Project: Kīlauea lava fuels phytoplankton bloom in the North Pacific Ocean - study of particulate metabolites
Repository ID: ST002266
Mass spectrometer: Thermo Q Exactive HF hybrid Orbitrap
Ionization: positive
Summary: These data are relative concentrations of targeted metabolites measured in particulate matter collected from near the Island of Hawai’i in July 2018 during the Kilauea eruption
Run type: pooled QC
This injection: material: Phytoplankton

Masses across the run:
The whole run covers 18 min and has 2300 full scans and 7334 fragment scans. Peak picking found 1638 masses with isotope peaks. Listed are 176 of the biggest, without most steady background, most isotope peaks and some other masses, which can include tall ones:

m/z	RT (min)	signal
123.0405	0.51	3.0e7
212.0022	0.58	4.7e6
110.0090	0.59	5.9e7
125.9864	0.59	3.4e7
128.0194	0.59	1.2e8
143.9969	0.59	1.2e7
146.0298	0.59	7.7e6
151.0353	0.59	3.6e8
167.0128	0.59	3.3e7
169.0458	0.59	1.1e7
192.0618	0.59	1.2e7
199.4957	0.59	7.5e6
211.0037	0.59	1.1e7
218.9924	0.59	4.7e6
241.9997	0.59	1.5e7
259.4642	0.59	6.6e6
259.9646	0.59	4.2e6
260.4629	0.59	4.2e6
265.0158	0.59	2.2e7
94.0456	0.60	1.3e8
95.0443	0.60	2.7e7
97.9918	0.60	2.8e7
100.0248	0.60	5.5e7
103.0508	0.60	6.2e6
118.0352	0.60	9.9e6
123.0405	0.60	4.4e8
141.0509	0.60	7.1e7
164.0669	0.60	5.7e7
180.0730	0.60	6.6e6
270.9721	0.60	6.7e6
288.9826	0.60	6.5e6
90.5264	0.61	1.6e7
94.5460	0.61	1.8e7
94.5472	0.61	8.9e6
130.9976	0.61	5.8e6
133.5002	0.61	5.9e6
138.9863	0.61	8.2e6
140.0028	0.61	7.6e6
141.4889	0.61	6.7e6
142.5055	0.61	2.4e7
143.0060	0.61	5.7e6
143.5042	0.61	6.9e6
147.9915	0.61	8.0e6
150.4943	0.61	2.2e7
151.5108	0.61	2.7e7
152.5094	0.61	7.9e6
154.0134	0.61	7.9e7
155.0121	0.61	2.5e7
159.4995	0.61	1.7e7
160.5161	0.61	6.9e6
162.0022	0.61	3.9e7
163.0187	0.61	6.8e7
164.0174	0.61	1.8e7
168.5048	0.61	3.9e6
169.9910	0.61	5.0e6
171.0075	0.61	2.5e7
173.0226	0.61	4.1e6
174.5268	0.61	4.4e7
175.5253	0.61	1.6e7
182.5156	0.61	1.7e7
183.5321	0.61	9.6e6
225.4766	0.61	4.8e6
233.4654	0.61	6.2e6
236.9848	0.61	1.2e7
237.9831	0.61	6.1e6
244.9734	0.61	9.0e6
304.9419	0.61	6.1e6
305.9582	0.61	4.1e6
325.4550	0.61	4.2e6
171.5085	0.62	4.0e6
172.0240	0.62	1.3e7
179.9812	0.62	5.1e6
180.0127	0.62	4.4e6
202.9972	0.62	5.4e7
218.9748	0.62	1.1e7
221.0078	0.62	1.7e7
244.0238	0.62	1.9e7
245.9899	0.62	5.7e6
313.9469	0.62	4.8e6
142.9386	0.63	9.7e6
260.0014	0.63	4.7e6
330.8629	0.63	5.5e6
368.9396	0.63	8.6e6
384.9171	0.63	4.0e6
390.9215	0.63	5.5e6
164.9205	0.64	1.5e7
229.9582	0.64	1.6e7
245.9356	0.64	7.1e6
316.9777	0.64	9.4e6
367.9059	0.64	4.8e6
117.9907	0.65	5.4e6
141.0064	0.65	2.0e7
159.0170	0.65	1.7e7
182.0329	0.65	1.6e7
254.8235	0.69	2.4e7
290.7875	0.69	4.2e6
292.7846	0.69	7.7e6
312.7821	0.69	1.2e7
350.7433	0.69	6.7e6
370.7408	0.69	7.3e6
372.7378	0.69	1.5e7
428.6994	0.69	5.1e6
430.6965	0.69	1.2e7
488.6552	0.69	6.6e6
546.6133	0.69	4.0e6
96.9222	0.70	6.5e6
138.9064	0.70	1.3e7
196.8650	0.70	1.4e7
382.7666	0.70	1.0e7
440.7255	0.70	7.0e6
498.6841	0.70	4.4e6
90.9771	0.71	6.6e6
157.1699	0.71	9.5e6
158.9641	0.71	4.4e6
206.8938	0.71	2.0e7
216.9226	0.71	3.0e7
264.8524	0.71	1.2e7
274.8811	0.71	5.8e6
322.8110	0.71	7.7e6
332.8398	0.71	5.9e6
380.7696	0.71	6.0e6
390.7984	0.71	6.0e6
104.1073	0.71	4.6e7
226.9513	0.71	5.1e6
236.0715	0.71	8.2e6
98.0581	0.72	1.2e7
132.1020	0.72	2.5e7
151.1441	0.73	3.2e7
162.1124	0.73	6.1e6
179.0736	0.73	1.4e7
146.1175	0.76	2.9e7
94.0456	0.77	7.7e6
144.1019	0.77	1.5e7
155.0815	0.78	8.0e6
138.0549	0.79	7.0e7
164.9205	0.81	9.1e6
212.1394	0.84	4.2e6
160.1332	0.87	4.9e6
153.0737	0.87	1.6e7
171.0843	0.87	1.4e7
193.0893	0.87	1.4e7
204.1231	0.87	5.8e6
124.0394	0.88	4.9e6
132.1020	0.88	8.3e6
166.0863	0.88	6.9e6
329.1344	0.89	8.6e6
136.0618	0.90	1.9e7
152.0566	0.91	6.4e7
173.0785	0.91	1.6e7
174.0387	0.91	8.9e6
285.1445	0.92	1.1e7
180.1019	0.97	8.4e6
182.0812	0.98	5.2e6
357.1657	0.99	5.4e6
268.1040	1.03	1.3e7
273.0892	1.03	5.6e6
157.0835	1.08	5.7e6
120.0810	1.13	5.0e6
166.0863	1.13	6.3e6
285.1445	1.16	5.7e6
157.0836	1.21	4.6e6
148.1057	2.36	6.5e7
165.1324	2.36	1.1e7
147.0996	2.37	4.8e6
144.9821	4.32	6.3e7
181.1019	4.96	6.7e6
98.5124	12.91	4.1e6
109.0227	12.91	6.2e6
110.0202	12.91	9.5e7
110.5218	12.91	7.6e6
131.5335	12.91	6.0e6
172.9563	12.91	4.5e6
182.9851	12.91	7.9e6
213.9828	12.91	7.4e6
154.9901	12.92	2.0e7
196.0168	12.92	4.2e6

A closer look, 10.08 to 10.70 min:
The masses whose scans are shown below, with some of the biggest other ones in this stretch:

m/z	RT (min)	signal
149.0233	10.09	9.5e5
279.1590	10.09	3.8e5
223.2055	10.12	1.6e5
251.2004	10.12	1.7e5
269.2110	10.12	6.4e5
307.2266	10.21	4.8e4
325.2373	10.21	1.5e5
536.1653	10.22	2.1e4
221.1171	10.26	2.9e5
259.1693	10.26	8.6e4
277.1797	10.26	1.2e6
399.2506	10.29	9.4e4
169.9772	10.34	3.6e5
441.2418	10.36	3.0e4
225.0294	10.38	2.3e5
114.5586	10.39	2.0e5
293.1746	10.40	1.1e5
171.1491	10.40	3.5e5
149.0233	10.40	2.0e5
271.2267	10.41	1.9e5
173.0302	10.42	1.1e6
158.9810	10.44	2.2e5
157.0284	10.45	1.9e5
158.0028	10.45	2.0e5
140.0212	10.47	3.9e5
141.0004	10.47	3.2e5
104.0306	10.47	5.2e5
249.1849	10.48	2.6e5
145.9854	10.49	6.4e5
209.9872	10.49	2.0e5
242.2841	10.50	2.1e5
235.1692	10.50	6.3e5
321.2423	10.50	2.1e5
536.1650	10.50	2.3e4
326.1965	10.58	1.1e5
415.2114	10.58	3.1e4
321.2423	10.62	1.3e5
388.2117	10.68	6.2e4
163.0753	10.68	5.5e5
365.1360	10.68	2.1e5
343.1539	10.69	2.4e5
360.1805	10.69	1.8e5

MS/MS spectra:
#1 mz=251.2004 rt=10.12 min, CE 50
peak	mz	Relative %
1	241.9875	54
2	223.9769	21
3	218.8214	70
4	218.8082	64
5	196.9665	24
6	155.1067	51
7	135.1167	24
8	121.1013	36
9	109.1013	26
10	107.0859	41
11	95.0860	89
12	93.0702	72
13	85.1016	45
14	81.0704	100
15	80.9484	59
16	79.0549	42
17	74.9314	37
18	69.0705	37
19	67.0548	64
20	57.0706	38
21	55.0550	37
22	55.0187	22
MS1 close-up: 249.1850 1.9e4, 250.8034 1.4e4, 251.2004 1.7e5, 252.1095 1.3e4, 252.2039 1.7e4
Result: The ion is C16H27O2+. Estimated probability 1.00.
Chance of each structure for C16H26O2 [M+H]+: Sclareolide, CC1(C)CCCC2(C)C1CCC1(C)OC(=O)CC12: 13%; methyl farnesoate, COC(=O)C=C(C)CCC=C(C)CCC=C(C)C: 5%; other: 82%
Peak assignments: 155.1067: C9H15O2+; 135.1167: C10H15+; 121.1013: C9H13+; 109.1013: C8H13+; 107.0859: C8H11+; 95.0860: C7H11+; 93.0702: C7H9+; 85.1016: C6H13+; 81.0704: C6H9+; 79.0549: C6H7+; 69.0705: C5H9+; 67.0548: C5H7+; 57.0706: C4H9+; 55.0550: C4H7+; 55.0187: C3H3O+

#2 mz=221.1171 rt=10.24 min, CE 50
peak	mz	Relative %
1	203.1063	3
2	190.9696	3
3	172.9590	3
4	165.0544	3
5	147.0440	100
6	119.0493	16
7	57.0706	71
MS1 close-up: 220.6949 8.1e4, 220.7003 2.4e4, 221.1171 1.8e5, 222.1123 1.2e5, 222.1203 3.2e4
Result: Likely formula C13H16O3 ([M+H]+, ion C13H17O3+). Estimated probability 0.98. Class: Cinnamic acids and derivatives.
Chance of each structure for C13H16O3 [M+H]+: 3-(3-tert-butyl-4-hydroxyphenyl)prop-2-enoic acid, CC(C)(C)c1cc(C=CC(=O)O)ccc1O: 47%; 3-(4-butoxyphenyl)prop-2-enoic acid, CCCCOc1ccc(C=CC(=O)O)cc1: 6%; 3-(5-tert-butyl-2-hydroxyphenyl)prop-2-enoic acid, CC(C)(C)c1ccc(O)c(C=CC(=O)O)c1: 5%; 3-[4-(2-methylpropoxy)phenyl]prop-2-enoic acid, CC(C)COc1ccc(C=CC(=O)O)cc1: 4%; other: 38%
Peak assignments: 147.0440: C9H7O2+; 119.0493: C8H7O+; 57.0706: C4H9+

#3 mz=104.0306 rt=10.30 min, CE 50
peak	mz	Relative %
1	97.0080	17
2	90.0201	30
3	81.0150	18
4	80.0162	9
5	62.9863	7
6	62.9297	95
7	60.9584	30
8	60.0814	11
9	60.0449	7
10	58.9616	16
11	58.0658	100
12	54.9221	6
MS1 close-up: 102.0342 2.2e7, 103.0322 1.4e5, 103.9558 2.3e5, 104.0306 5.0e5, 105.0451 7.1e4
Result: Unknown.

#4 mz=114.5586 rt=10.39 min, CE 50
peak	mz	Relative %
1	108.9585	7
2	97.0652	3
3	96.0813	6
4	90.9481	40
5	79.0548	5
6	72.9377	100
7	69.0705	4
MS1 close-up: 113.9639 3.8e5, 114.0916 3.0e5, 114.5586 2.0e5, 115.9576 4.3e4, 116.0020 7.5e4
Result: Not annotated. The spectrum may be mixed.

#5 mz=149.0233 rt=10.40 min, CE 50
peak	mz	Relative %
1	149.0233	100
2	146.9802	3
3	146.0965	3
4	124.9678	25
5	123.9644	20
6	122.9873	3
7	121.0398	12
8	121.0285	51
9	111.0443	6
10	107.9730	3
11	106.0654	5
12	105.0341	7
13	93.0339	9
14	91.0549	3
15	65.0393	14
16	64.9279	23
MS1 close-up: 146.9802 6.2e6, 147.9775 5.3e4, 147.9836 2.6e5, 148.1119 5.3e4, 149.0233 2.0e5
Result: The ion is C8H5O3+.

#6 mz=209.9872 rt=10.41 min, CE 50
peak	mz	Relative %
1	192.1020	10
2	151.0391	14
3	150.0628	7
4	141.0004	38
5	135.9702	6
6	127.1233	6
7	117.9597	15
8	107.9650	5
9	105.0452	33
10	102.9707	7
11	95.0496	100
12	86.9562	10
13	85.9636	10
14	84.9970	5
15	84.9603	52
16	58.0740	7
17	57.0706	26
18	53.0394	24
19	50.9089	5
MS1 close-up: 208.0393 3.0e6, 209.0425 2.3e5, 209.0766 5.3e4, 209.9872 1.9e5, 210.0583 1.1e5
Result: Unassigned.

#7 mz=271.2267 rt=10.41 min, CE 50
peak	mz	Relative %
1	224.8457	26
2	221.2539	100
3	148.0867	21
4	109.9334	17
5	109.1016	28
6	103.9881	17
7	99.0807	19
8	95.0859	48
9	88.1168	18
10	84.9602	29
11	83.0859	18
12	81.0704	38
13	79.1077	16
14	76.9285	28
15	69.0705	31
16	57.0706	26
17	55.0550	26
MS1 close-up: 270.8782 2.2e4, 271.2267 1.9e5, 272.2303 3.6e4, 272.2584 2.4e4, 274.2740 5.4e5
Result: Ion formula probably C16H31O3+. This spectrum alone may not be enough to confirm it. Some main peaks are unassigned, so the spectrum may be mixed.

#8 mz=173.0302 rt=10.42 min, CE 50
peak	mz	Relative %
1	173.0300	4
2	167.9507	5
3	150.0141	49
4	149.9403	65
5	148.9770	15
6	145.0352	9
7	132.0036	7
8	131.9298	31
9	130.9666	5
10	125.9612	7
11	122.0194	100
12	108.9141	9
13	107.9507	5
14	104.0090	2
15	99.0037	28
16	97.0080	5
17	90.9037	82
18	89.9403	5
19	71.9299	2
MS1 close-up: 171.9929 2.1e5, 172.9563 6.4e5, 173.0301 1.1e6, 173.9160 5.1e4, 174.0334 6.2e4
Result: Reads as inorganic or metal-containing ion. Estimated probability 0.80.

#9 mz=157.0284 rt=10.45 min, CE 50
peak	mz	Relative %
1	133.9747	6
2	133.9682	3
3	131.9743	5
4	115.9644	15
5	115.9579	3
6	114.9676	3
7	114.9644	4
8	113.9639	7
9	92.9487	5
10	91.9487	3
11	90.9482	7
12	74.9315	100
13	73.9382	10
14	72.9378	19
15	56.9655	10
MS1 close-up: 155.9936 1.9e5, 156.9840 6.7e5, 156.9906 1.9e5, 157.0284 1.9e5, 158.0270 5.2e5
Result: Reads as inorganic or metal-containing ion. Estimated probability 0.80. The spectrum may be mixed.

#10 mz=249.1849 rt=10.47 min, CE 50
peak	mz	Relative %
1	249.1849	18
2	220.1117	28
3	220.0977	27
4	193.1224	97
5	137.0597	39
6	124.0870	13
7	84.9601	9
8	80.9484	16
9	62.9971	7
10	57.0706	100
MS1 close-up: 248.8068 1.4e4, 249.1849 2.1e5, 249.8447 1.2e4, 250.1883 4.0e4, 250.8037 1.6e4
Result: [M+H]+ of C16H24O2, probably 3',5'-Bis(tert-butyl)-4'-hydroxyacetophenone, CC(=O)c1cc(C(C)(C)C)c(O)c(C(C)(C)C)c1. Estimated probability 0.73.
Chance of each structure for C16H24O2 [M+H]+: 3',5'-Bis(tert-butyl)-4'-hydroxyacetophenone, CC(=O)c1cc(C(C)(C)C)c(O)c(C(C)(C)C)c1: 73%; 1-(3,5-ditert-butyl-2-hydroxyphenyl)ethanone, CC(=O)c1cc(C(C)(C)C)cc(C(C)(C)C)c1O: 3%; 7-tert-butyl-2,2,8-trimethyl-3,4-dihydrochromen-6-ol, Cc1c2c(cc(O)c1C(C)(C)C)CCC(C)(C)O2: 3%; other: 21%
Peak assignments: 249.1849: C16H25O2+ (precursor); 193.1224: C12H17O2+; 137.0597: C8H9O2+; 57.0706: C4H9+

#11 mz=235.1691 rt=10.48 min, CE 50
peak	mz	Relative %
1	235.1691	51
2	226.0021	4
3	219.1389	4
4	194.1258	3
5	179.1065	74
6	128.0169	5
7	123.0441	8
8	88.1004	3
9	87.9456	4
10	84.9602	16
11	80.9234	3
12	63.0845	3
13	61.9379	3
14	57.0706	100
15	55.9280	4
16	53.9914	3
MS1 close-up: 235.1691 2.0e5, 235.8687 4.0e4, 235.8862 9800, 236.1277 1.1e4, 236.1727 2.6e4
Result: [M+H]+ of C15H22O2, probably 3,5-Ditert-butyl-4-hydroxybenzaldehyde, CC(C)(C)c1cc(C=O)cc(C(C)(C)C)c1O. Estimated probability 0.86.
Chance of each structure for C15H22O2 [M+H]+: 3,5-Ditert-butyl-4-hydroxybenzaldehyde, CC(C)(C)c1cc(C=O)cc(C(C)(C)C)c1O: 86%; 3,5-Di-tert-butylsalicylaldehyde, CC(C)(C)c1cc(C=O)c(O)c(C(C)(C)C)c1: 6%; other: 8%
Peak assignments: 235.1691: C15H23O2+ (precursor); 179.1065: C11H15O2+; 123.0441: C7H7O2+; 57.0706: C4H9+

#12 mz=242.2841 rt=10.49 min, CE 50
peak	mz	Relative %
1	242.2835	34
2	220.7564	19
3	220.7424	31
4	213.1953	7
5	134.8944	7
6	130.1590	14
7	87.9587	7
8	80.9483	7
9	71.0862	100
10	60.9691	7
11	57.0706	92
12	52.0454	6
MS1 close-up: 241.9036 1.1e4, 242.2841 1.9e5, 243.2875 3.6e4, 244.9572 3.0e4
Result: Ion formula probably C16H36N+. This scan alone may not settle the call. Estimated probability 0.83.
Chance of each structure for C16H35N [M+H]+: Hexadecylamine, CCCCCCCCCCCCCCCCN: 13%; other: 87%
Peak assignments: 242.2835: C16H36N+ (precursor); 130.1590: C8H20N+; 71.0862: C5H11+; 57.0706: C4H9+

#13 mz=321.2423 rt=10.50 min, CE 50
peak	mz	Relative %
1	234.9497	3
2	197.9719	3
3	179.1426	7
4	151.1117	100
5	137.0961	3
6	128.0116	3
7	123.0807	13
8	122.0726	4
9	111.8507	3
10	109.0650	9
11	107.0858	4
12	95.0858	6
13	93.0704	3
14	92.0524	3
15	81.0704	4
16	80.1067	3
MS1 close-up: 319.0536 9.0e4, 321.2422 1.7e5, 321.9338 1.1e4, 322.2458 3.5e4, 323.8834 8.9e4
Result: The ion is C20H33O3+. Estimated probability 0.99.
Peak assignments: 179.1426: C12H19O+; 151.1117: C10H15O+; 123.0807: C8H11O+; 109.0650: C7H9O+; 107.0858: C8H11+; 95.0858: C7H11+; 81.0704: C6H9+

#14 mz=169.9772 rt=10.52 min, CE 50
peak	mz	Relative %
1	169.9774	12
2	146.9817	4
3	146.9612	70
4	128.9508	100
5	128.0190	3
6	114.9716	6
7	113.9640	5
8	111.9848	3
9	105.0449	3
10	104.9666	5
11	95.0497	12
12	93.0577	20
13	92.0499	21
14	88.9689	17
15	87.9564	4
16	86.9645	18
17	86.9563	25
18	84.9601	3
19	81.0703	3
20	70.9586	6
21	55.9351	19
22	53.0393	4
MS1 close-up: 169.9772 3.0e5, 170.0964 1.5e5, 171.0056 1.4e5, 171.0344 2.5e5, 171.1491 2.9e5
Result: Reads as inorganic or metal-containing ion. Estimated probability 0.80.

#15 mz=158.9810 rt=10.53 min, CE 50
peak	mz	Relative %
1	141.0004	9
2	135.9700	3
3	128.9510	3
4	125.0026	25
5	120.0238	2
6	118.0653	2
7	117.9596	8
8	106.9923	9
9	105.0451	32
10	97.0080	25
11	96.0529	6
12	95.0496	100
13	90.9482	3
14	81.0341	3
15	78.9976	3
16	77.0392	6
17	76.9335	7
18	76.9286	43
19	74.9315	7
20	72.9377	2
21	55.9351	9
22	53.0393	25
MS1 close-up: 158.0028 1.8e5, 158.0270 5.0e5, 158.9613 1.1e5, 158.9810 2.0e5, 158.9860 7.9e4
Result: Unassigned. The spectrum may be mixed.

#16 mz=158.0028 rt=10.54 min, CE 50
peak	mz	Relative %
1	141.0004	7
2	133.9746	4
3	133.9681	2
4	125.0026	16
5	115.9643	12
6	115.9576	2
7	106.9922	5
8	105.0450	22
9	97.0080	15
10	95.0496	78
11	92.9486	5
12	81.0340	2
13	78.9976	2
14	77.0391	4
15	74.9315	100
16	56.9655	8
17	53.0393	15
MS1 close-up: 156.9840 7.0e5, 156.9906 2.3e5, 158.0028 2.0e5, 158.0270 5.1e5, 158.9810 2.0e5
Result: Unassigned. The spectrum may be mixed.

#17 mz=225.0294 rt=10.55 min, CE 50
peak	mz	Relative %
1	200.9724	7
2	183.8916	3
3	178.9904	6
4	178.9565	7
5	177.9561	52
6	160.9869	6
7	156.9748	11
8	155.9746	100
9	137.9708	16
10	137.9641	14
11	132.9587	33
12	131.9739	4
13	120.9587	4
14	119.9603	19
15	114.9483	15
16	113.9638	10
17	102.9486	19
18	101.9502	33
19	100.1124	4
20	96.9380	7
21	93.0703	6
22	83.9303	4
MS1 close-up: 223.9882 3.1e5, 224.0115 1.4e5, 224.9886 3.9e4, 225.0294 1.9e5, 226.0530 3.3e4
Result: Reads as inorganic or metal-containing ion. Estimated probability 0.80.

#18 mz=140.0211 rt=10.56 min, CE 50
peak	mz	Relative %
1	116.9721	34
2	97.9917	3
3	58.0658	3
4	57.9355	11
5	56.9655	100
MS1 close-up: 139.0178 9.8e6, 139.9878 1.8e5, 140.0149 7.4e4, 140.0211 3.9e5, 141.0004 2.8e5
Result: Reads as inorganic or metal-containing ion. Estimated probability 0.80.

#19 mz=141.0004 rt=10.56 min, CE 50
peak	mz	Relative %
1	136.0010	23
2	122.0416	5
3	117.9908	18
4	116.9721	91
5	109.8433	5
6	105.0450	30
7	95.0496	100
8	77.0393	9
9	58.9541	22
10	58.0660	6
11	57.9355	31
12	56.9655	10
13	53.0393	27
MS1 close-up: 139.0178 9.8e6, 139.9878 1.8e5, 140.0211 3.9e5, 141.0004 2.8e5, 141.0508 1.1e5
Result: The ion is C6H5O2S+. Some main peaks are unassigned, so the spectrum may be mixed.

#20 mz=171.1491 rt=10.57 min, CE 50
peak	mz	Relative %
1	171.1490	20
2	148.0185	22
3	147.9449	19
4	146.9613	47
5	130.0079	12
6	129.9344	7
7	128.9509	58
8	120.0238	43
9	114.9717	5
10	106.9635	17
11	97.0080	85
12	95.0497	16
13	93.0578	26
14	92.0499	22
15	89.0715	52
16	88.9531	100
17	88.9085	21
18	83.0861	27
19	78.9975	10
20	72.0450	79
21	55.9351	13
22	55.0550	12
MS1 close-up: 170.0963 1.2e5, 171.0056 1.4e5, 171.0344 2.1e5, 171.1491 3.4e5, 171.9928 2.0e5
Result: Ion formula probably C9H19N2O+. Some main peaks are unassigned, so the spectrum may be mixed. The spectrum may be mixed.

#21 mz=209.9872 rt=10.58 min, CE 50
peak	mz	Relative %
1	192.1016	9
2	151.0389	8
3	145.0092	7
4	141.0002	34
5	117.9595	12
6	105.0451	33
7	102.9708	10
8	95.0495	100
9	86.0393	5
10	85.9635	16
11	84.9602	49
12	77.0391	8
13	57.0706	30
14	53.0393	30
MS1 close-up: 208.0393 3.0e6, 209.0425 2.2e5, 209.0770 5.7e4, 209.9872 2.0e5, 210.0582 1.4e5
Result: No confident match or formula.

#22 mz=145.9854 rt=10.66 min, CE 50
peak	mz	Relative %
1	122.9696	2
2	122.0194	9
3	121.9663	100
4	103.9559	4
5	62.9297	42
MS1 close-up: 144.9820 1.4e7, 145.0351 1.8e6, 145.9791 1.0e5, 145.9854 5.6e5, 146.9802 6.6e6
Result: Reads as inorganic or metal-containing ion. Estimated probability 0.80.

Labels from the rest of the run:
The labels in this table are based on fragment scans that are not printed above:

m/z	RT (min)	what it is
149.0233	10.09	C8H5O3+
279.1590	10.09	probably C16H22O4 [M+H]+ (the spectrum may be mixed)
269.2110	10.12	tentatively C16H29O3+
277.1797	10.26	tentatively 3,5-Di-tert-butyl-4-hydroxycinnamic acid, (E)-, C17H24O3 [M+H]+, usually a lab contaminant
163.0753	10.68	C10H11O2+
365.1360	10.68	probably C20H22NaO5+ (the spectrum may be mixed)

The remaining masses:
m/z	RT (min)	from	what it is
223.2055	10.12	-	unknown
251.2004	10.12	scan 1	C16H27O2+
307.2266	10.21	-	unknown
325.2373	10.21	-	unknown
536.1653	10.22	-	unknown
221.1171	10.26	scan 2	probably C13H16O3 [M+H]+
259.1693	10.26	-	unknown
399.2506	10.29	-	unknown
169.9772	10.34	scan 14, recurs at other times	probably an inorganic or metal-containing ion (perhaps background, or a peak's tail)
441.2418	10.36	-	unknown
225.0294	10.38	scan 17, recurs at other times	probably an inorganic or metal-containing ion (perhaps background, or a peak's tail)
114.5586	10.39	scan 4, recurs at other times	unknown (perhaps background, or a peak's tail)
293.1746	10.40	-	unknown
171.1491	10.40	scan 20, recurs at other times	tentatively C9H19N2O+ (the spectrum may be mixed) (perhaps background, or a peak's tail)
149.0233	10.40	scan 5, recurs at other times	probably C8H5O3+ (perhaps background, or a peak's tail)
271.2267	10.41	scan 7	tentatively C16H31O3+ (the spectrum may be mixed)
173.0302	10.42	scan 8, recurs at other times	probably an inorganic or metal-containing ion (perhaps background, or a peak's tail)
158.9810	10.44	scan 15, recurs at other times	unknown (perhaps background, or a peak's tail)
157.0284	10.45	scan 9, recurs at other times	probably an inorganic or metal-containing ion (perhaps background, or a peak's tail)
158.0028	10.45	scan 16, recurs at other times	unknown (perhaps background, or a peak's tail)
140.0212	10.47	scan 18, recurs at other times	probably an inorganic or metal-containing ion (perhaps background, or a peak's tail)
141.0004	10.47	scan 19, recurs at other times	probably C6H5O2S+ (the spectrum may be mixed) (perhaps background, or a peak's tail)
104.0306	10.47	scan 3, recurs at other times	unknown (perhaps background, or a peak's tail)
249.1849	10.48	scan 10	likely 3',5'-Bis(tert-butyl)-4'-hydroxyacetophenone, C16H24O2 [M+H]+, usually a lab contaminant
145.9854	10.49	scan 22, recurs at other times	probably an inorganic or metal-containing ion (perhaps background, or a peak's tail)
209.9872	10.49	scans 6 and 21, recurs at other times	unknown (perhaps background, or a peak's tail)
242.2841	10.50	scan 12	tentatively C16H36N+
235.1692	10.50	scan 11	likely 3,5-Ditert-butyl-4-hydroxybenzaldehyde, C15H22O2 [M+H]+, usually a lab contaminant
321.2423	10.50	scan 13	C20H33O3+
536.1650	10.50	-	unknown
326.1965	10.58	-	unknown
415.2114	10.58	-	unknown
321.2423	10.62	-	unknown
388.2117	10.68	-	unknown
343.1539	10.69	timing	probably [M+H]+ of the molecule that gives 365.1360 (C20H22O5)
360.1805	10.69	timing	probably [M+NH4]+ of the molecule that gives 365.1360 (C20H22O5)

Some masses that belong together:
- At 10.68 min, 3 masses probably come from one molecule, C20H22O5: 365.1360 [M+Na]+, 343.1539 [M+H]+ and 360.1805 [M+NH4]+.